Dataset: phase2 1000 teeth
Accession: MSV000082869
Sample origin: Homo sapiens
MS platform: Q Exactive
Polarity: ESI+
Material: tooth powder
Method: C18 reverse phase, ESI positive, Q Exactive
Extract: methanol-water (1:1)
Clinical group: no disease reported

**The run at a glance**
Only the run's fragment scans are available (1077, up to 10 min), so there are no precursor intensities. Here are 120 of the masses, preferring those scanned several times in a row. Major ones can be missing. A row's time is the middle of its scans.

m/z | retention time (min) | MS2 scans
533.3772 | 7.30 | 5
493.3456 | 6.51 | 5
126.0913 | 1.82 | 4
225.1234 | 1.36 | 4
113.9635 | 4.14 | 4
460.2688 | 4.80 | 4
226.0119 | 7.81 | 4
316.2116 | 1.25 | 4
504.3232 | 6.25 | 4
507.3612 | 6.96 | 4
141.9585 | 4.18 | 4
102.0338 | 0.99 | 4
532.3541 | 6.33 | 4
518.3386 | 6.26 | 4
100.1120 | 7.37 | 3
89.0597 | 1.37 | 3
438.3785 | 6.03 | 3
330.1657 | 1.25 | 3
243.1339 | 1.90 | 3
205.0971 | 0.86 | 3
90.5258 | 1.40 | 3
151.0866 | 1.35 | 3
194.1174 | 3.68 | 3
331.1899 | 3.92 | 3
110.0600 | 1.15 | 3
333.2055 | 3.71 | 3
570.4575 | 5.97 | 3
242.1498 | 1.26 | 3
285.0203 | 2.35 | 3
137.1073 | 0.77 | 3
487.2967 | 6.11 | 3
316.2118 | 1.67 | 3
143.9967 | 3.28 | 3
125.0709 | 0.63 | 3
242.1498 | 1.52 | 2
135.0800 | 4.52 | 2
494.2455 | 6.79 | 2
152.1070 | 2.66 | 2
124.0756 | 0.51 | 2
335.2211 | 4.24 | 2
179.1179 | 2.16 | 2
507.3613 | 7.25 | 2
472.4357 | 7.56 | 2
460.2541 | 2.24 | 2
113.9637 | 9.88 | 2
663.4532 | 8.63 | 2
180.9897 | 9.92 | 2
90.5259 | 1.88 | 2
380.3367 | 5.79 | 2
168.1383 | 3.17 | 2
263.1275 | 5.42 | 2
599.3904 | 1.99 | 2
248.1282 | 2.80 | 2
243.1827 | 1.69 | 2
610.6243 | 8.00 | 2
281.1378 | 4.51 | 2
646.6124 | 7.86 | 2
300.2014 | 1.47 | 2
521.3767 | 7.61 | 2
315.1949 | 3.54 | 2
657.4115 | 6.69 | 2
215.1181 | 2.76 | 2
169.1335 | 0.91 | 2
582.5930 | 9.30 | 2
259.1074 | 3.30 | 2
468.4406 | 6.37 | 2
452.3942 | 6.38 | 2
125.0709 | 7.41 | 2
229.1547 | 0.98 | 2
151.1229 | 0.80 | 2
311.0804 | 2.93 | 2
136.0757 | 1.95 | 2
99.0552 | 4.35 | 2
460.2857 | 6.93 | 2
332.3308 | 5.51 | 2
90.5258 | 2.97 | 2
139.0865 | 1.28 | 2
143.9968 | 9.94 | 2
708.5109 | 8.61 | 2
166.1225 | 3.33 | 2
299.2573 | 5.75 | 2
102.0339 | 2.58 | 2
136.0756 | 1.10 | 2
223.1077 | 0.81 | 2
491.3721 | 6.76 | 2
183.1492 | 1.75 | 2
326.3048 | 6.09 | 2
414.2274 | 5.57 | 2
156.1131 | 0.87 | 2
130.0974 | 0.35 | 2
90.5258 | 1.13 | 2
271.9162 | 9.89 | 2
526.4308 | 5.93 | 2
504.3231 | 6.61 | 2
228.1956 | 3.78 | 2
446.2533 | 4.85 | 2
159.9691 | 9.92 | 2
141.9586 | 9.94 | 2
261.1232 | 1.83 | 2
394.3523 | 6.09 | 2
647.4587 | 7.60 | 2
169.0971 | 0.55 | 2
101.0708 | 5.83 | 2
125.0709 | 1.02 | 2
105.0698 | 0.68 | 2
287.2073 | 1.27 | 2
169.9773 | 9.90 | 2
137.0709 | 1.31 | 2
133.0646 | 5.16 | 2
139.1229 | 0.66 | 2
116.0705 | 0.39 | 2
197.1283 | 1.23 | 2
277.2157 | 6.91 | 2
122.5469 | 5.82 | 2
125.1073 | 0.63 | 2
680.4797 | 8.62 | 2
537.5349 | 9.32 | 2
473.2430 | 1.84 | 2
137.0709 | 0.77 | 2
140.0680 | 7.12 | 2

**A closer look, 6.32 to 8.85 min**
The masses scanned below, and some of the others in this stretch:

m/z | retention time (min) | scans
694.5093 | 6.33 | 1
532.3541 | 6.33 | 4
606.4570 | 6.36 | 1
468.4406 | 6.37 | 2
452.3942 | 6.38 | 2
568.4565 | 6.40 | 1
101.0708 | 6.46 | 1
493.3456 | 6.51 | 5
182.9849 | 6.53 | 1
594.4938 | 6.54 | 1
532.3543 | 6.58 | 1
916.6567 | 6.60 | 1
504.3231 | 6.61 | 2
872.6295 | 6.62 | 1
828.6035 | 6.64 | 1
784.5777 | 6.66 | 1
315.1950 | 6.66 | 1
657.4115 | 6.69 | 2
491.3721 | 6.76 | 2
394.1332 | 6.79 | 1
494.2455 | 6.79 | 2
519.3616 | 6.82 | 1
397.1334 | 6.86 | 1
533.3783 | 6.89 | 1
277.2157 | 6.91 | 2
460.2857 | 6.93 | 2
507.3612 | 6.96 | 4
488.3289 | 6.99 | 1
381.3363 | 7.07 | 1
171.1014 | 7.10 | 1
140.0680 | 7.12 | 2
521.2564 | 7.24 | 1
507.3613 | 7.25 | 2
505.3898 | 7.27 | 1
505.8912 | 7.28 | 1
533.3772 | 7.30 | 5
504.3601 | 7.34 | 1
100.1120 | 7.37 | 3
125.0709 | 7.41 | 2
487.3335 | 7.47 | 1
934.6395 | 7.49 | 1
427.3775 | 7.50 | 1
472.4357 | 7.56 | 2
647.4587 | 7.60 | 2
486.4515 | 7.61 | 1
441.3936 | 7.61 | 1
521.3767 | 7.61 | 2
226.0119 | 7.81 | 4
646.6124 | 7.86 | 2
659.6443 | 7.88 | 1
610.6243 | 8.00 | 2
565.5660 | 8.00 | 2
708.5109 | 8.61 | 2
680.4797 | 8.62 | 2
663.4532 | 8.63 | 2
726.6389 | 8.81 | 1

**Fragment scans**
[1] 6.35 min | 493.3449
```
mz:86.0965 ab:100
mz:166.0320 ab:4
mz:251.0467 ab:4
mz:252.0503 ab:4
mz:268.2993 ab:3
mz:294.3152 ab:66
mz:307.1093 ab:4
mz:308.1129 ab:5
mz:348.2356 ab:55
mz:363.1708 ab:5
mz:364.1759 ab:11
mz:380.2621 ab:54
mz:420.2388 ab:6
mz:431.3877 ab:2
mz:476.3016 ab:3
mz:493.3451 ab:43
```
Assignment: Fragments with one fitting formula: 86.0965 C5H12N+. Candidate ion formulas, none certain: C28H49N2O3S+, score 0.36.

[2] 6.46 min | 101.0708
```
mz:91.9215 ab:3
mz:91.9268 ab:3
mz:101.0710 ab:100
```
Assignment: Ion formula probably C4H9N2O+.

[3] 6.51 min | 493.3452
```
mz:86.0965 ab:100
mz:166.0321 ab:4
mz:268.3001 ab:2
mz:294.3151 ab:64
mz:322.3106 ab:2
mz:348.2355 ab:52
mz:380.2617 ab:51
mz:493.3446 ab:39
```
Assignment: Fragments with one fitting formula: 86.0965 C5H12N+. Candidate ion formulas, none certain: C28H49N2O3S+, score 0.46.

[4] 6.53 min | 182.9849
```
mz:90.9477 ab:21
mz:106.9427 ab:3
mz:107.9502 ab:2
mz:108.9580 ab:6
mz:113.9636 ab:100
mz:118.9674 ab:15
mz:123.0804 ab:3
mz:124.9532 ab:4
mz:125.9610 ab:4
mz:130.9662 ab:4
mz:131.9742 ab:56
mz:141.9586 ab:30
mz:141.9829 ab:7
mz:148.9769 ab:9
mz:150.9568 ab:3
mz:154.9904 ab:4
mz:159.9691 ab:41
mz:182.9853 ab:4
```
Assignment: Reads as inorganic or metal-containing ion.

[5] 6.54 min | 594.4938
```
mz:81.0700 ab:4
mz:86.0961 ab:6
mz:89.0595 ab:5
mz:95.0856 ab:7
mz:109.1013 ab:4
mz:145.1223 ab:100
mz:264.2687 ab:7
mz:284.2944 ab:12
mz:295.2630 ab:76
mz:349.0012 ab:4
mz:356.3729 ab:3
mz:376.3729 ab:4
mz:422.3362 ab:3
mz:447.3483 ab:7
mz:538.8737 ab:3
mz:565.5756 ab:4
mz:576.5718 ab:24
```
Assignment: Candidate ion formulas, none certain: C32H68NO8+, score 0.65. Assuming C32H68NO8+: fragment formulas: 295.2630 C19H35O2+, 284.2944 C18H38NO+, 264.2687 C18H34N+, 145.1223 C8H17O2+, 109.1013 C8H13+, 95.0856 C7H11+.

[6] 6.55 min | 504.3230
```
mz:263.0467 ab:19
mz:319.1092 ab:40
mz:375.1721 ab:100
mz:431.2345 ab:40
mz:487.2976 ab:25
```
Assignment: [M+NH4]+ of C29H43O4P; best candidate, uncertain: CC(C)(C)c1cc2c(c(C(C)(C)C)c1)OP(=O)(O)Oc1c(cc(C(C)(C)C)cc1C(C)(C)C)C2.
Assigned peaks: 263.0467 C13H12O4P+; 319.1092 C17H20O4P+ loss of C12H27N; 375.1721 C21H28O4P+ loss of C8H19N; 431.2345 C25H36O4P+ loss of C4H11N; 487.2976 C29H44O4P+ loss of NH3
Chance of each structure for C29H43O4P [M+NH4]+: CC(C)(C)c1cc2c(c(C(C)(C)C)c1)OP(=O)(O)Oc1c(cc(C(C)(C)C)cc1C(C)(C)C)C2: 0.63; other: 0.37

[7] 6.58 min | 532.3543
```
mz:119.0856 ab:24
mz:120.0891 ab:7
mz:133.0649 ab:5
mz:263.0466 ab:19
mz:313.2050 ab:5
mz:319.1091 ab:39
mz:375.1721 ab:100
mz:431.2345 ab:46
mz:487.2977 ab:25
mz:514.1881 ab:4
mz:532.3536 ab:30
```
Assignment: Ion formula probably C31H48NO6+. What was isolated is the M+2 isotope of that ion.

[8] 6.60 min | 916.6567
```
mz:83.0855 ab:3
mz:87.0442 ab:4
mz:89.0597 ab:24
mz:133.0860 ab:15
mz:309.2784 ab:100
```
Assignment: Likely CCCCCCCCC=CCCCCCCCC(=O)OCCOCCOCCOCCOCCOCCOCCOCCOCCOCCOCCOCCOCCOCCO or a close isomer (C46H90O16, [M+NH4]+).
Assigned peaks: 87.0442 C4H7O2+; 89.0597 C4H9O2+; 133.0860 C6H13O3+; 309.2784 C20H37O2+

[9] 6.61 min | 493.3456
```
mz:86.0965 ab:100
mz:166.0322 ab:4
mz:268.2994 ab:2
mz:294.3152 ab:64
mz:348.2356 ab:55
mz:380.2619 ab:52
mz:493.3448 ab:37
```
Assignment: Fragments with one fitting formula: 86.0965 C5H12N+. Candidate ion formulas, none certain: C28H49N2O3S+, score 0.48.

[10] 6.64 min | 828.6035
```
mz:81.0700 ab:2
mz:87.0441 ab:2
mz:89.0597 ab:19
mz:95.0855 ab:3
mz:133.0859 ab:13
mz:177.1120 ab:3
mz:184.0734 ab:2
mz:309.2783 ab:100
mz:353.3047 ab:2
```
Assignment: Tentatively CCCCCCCCC=CCCCCCCCC(=O)OCCOCCOCCOCCOCCOCCOCCOCCOCCOCCOCCOCCO or a related isomer (C42H82O14, [M+NH4]+).
Assigned peaks: 89.0597 C4H9O2+; 133.0859 C6H13O3+; 309.2783 C20H37O2+

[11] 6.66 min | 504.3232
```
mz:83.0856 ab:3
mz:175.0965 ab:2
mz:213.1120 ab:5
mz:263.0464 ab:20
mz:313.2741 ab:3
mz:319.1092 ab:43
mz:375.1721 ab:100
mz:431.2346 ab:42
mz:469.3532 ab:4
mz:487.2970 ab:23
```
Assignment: [M+NH4]+ of C29H43O4P; best candidate, uncertain: CC(C)(C)c1cc2c(c(C(C)(C)C)c1)OP(=O)(O)Oc1c(cc(C(C)(C)C)cc1C(C)(C)C)C2.
Assigned peaks: 263.0464 C13H12O4P+; 319.1092 C17H20O4P+ loss of C12H27N; 375.1721 C21H28O4P+ loss of C8H19N; 431.2346 C25H36O4P+ loss of C4H11N; 487.2970 C29H44O4P+ loss of NH3
Chance of each structure for C29H43O4P [M+NH4]+: CC(C)(C)c1cc2c(c(C(C)(C)C)c1)OP(=O)(O)Oc1c(cc(C(C)(C)C)cc1C(C)(C)C)C2: 0.63; other: 0.37

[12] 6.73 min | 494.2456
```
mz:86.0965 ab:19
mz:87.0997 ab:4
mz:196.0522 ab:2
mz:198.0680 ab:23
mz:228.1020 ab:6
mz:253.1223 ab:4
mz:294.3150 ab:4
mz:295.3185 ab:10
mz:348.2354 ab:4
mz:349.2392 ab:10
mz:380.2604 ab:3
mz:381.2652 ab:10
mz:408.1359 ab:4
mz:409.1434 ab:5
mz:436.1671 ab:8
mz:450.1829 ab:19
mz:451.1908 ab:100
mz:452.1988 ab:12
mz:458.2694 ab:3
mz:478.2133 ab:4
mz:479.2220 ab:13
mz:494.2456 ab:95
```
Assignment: Losses from the precursor: C3H6 to 452.1988. Fragments with one fitting formula: 86.0965 C5H12N+.

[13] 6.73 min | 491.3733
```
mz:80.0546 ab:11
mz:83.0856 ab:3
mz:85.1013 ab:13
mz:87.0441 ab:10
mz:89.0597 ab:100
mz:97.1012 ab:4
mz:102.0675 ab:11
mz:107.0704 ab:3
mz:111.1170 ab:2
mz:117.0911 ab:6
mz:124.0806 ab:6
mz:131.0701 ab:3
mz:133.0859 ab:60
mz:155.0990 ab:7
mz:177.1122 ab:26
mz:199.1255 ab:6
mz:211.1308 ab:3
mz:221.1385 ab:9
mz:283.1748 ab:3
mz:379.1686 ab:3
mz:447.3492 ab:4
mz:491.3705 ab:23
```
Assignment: Ion formula probably C30H51O5+. This scan alone may not settle the call.
Assigned peaks: 85.1013 C6H13+; 87.0441 C4H7O2+; 117.0911 C6H13O2+; 491.3705 C30H51O5+ precursor

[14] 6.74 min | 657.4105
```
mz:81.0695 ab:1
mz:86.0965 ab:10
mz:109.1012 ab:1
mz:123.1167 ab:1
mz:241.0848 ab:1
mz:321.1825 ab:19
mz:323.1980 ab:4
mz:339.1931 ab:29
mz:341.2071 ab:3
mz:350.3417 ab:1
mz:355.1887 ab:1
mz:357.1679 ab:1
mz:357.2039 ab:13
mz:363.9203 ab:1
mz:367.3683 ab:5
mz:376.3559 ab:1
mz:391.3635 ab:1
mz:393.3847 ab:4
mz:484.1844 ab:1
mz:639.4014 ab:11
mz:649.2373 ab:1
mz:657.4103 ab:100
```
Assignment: Losses from the precursor: H2O to 639.4014. Fragments with one fitting formula: 86.0965 C5H12N+.

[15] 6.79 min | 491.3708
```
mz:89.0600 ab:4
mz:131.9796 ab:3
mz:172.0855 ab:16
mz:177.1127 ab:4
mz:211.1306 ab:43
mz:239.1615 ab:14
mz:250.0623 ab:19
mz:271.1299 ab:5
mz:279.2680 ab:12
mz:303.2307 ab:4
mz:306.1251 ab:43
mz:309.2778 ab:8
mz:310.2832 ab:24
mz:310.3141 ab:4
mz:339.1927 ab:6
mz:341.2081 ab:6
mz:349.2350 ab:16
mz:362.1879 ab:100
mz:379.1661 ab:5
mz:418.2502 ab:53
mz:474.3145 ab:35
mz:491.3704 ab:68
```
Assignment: Ion formula probably C28H52NaO5+. This scan alone may not settle the call. Some main peaks are unassigned, so the spectrum may be mixed.

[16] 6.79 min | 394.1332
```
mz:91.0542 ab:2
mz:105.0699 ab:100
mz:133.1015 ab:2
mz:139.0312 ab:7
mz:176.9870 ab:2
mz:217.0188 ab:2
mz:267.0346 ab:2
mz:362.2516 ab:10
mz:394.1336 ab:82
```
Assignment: Candidate ion formulas, none certain: C21H26Cl2NO2+, score 0.56. If right, neutral C21H25Cl2NO2, [M+H]+. Assuming C21H26Cl2NO2+: peaks explained: 139.0312 C8H8Cl+, 105.0699 C8H9+.

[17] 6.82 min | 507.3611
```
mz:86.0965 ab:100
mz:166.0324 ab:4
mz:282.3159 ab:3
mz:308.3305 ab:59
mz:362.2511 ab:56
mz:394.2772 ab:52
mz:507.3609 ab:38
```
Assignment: Fragments with one fitting formula: 86.0965 C5H12N+. Candidate ion formulas, none certain: C29H51N2O3S+, score 0.47.

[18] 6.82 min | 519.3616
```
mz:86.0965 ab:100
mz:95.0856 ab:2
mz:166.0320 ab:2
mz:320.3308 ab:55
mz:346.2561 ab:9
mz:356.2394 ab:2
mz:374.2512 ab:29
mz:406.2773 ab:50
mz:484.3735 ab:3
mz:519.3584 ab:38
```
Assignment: Fragments with one fitting formula: 86.0965 C5H12N+. Candidate ion formulas, none certain: C30H51N2O3S+, score 0.41.

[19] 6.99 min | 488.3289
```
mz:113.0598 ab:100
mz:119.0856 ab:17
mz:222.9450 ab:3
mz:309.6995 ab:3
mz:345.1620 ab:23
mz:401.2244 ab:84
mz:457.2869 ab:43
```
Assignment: Losses from the precursor: CH5N to 457.2869. Fragments with one fitting formula: 119.0856 C9H11+, 113.0598 C6H9O2+. Candidate ion formulas, none certain: C29H47NO3P+, score 0.18.

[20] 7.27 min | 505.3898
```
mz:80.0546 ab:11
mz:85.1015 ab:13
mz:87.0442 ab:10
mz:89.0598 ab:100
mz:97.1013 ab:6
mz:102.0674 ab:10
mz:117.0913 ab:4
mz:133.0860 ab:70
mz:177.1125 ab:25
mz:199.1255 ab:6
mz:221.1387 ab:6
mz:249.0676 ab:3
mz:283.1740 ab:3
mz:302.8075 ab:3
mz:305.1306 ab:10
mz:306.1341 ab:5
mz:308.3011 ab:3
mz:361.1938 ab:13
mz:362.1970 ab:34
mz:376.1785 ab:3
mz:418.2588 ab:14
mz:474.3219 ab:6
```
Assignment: Fragments with one fitting formula: 133.0860 C6H13O3+, 97.1013 C7H13+, 89.0598 C4H9O2+, 87.0442 C4H7O2+, 85.1015 C6H13+.

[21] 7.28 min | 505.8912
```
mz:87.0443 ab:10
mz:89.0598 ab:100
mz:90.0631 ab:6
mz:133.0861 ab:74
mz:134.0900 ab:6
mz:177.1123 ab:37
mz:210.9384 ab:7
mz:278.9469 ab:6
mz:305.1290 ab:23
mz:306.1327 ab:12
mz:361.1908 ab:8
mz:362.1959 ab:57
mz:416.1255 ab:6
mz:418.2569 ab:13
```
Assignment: Fragments with one fitting formula: 133.0861 C6H13O3+, 89.0598 C4H9O2+, 87.0443 C4H7O2+.

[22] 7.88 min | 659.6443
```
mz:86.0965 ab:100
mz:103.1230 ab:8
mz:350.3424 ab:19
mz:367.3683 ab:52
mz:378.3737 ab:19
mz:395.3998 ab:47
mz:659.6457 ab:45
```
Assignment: Ion formula probably C43H83N2O2+.
Assigned peaks: 86.0965 C5H12N+; 103.1230 C5H15N2+; 350.3424 C23H44NO+; 367.3683 C23H47N2O+; 378.3737 C25H48NO+; 395.3998 C25H51N2O+; 659.6457 C43H83N2O2+ precursor

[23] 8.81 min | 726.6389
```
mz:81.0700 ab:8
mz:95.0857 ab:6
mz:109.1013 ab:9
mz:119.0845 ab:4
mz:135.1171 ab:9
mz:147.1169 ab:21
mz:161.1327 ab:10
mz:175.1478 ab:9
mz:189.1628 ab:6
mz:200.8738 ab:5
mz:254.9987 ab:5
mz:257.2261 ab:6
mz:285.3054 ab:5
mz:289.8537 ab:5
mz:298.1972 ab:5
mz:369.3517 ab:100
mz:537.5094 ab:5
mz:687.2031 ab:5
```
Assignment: A weak lead: CE 20:2;O2, C47H80O4, [M+NH4]+.
Assigned peaks: 81.0700 C6H9+; 95.0857 C7H11+; 109.1013 C8H13+; 135.1171 C10H15+; 147.1169 C11H15+; 161.1327 C12H17+; 175.1478 C13H19+; 257.2261 C19H29+; 369.3517 C27H45+

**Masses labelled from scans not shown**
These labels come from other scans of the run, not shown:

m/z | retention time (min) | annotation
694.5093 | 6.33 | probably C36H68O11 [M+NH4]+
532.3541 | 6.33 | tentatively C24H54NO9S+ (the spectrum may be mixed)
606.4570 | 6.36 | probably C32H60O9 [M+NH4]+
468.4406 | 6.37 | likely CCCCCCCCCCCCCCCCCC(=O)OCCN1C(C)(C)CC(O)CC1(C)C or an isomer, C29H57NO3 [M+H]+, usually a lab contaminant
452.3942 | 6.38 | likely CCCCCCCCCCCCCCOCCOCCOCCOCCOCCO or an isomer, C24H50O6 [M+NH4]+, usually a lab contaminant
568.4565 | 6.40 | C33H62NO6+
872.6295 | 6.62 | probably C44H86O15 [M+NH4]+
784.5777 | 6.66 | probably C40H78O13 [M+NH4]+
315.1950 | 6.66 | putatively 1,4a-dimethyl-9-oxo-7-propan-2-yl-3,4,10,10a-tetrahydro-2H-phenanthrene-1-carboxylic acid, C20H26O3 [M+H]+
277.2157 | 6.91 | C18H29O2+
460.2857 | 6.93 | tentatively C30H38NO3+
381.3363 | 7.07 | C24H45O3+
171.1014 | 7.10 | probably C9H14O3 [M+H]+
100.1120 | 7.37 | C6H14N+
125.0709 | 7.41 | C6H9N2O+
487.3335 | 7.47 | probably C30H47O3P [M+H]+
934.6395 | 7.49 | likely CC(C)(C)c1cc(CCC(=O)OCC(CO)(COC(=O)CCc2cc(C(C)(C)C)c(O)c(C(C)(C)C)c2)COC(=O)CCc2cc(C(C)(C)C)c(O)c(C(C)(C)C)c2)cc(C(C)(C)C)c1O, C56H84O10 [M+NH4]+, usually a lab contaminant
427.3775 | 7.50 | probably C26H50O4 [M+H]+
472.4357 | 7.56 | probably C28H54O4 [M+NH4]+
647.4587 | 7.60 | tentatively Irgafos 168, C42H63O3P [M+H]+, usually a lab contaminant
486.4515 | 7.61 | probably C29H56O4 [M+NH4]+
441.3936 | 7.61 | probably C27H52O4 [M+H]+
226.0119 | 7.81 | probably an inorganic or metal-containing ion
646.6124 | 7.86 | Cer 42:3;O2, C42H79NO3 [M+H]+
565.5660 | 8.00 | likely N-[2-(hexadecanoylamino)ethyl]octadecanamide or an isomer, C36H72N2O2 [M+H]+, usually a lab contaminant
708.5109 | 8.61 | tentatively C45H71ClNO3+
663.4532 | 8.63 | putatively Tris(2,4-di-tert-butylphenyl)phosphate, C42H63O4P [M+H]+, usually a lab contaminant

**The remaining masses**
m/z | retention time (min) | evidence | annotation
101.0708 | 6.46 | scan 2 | tentatively C4H9N2O+
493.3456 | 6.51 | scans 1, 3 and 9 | unlabelled
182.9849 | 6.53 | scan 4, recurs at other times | probably an inorganic or metal-containing ion (perhaps background, or a peak's tail)
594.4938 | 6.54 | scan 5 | unlabelled
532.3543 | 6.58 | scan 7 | perhaps an isotope peak of C31H48NO6+
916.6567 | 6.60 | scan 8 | likely CCCCCCCCC=CCCCCCCCC(=O)OCCOCCOCCOCCOCCOCCOCCOCCOCCOCCOCCOCCOCCOCCO or an isomer, C46H90O16 [M+NH4]+, usually a lab contaminant
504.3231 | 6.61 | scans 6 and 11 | tentatively CC(C)(C)c1cc2c(c(C(C)(C)C)c1)OP(=O)(O)Oc1c(cc(C(C)(C)C)cc1C(C)(C)C)C2, C29H43O4P [M+NH4]+, usually a lab contaminant
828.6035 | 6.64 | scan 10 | tentatively CCCCCCCCC=CCCCCCCCC(=O)OCCOCCOCCOCCOCCOCCOCCOCCOCCOCCOCCOCCO or an isomer, C42H82O14 [M+NH4]+, usually a lab contaminant
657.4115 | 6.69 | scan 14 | unlabelled
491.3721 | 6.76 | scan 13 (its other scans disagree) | tentatively C30H51O5+
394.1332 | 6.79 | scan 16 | unlabelled
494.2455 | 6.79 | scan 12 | unlabelled
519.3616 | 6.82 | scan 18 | unlabelled
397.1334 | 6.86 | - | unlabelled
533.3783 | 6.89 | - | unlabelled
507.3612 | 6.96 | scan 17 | unlabelled
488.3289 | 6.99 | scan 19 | unlabelled
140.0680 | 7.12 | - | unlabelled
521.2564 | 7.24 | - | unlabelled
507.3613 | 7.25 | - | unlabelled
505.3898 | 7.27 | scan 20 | unlabelled
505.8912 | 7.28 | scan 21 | unlabelled
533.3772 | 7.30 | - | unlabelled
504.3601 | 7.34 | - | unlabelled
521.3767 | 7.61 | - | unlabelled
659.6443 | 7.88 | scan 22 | tentatively C43H83N2O2+
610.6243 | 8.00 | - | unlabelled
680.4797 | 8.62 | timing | probably [M+NH4]+ of the molecule that gives 663.4532 (putatively Tris(2,4-di-tert-butylphenyl)phosphate), usually a lab contaminant
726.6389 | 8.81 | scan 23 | tentatively CE 20:2;O2, C47H80O4 [M+NH4]+

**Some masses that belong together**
- At 8.63 min, 2 masses probably come from one molecule, putatively Tris(2,4-di-tert-butylphenyl)phosphate (C42H63O4P), usually a lab contaminant: 663.4532 [M+H]+ and 680.4797 [M+NH4]+.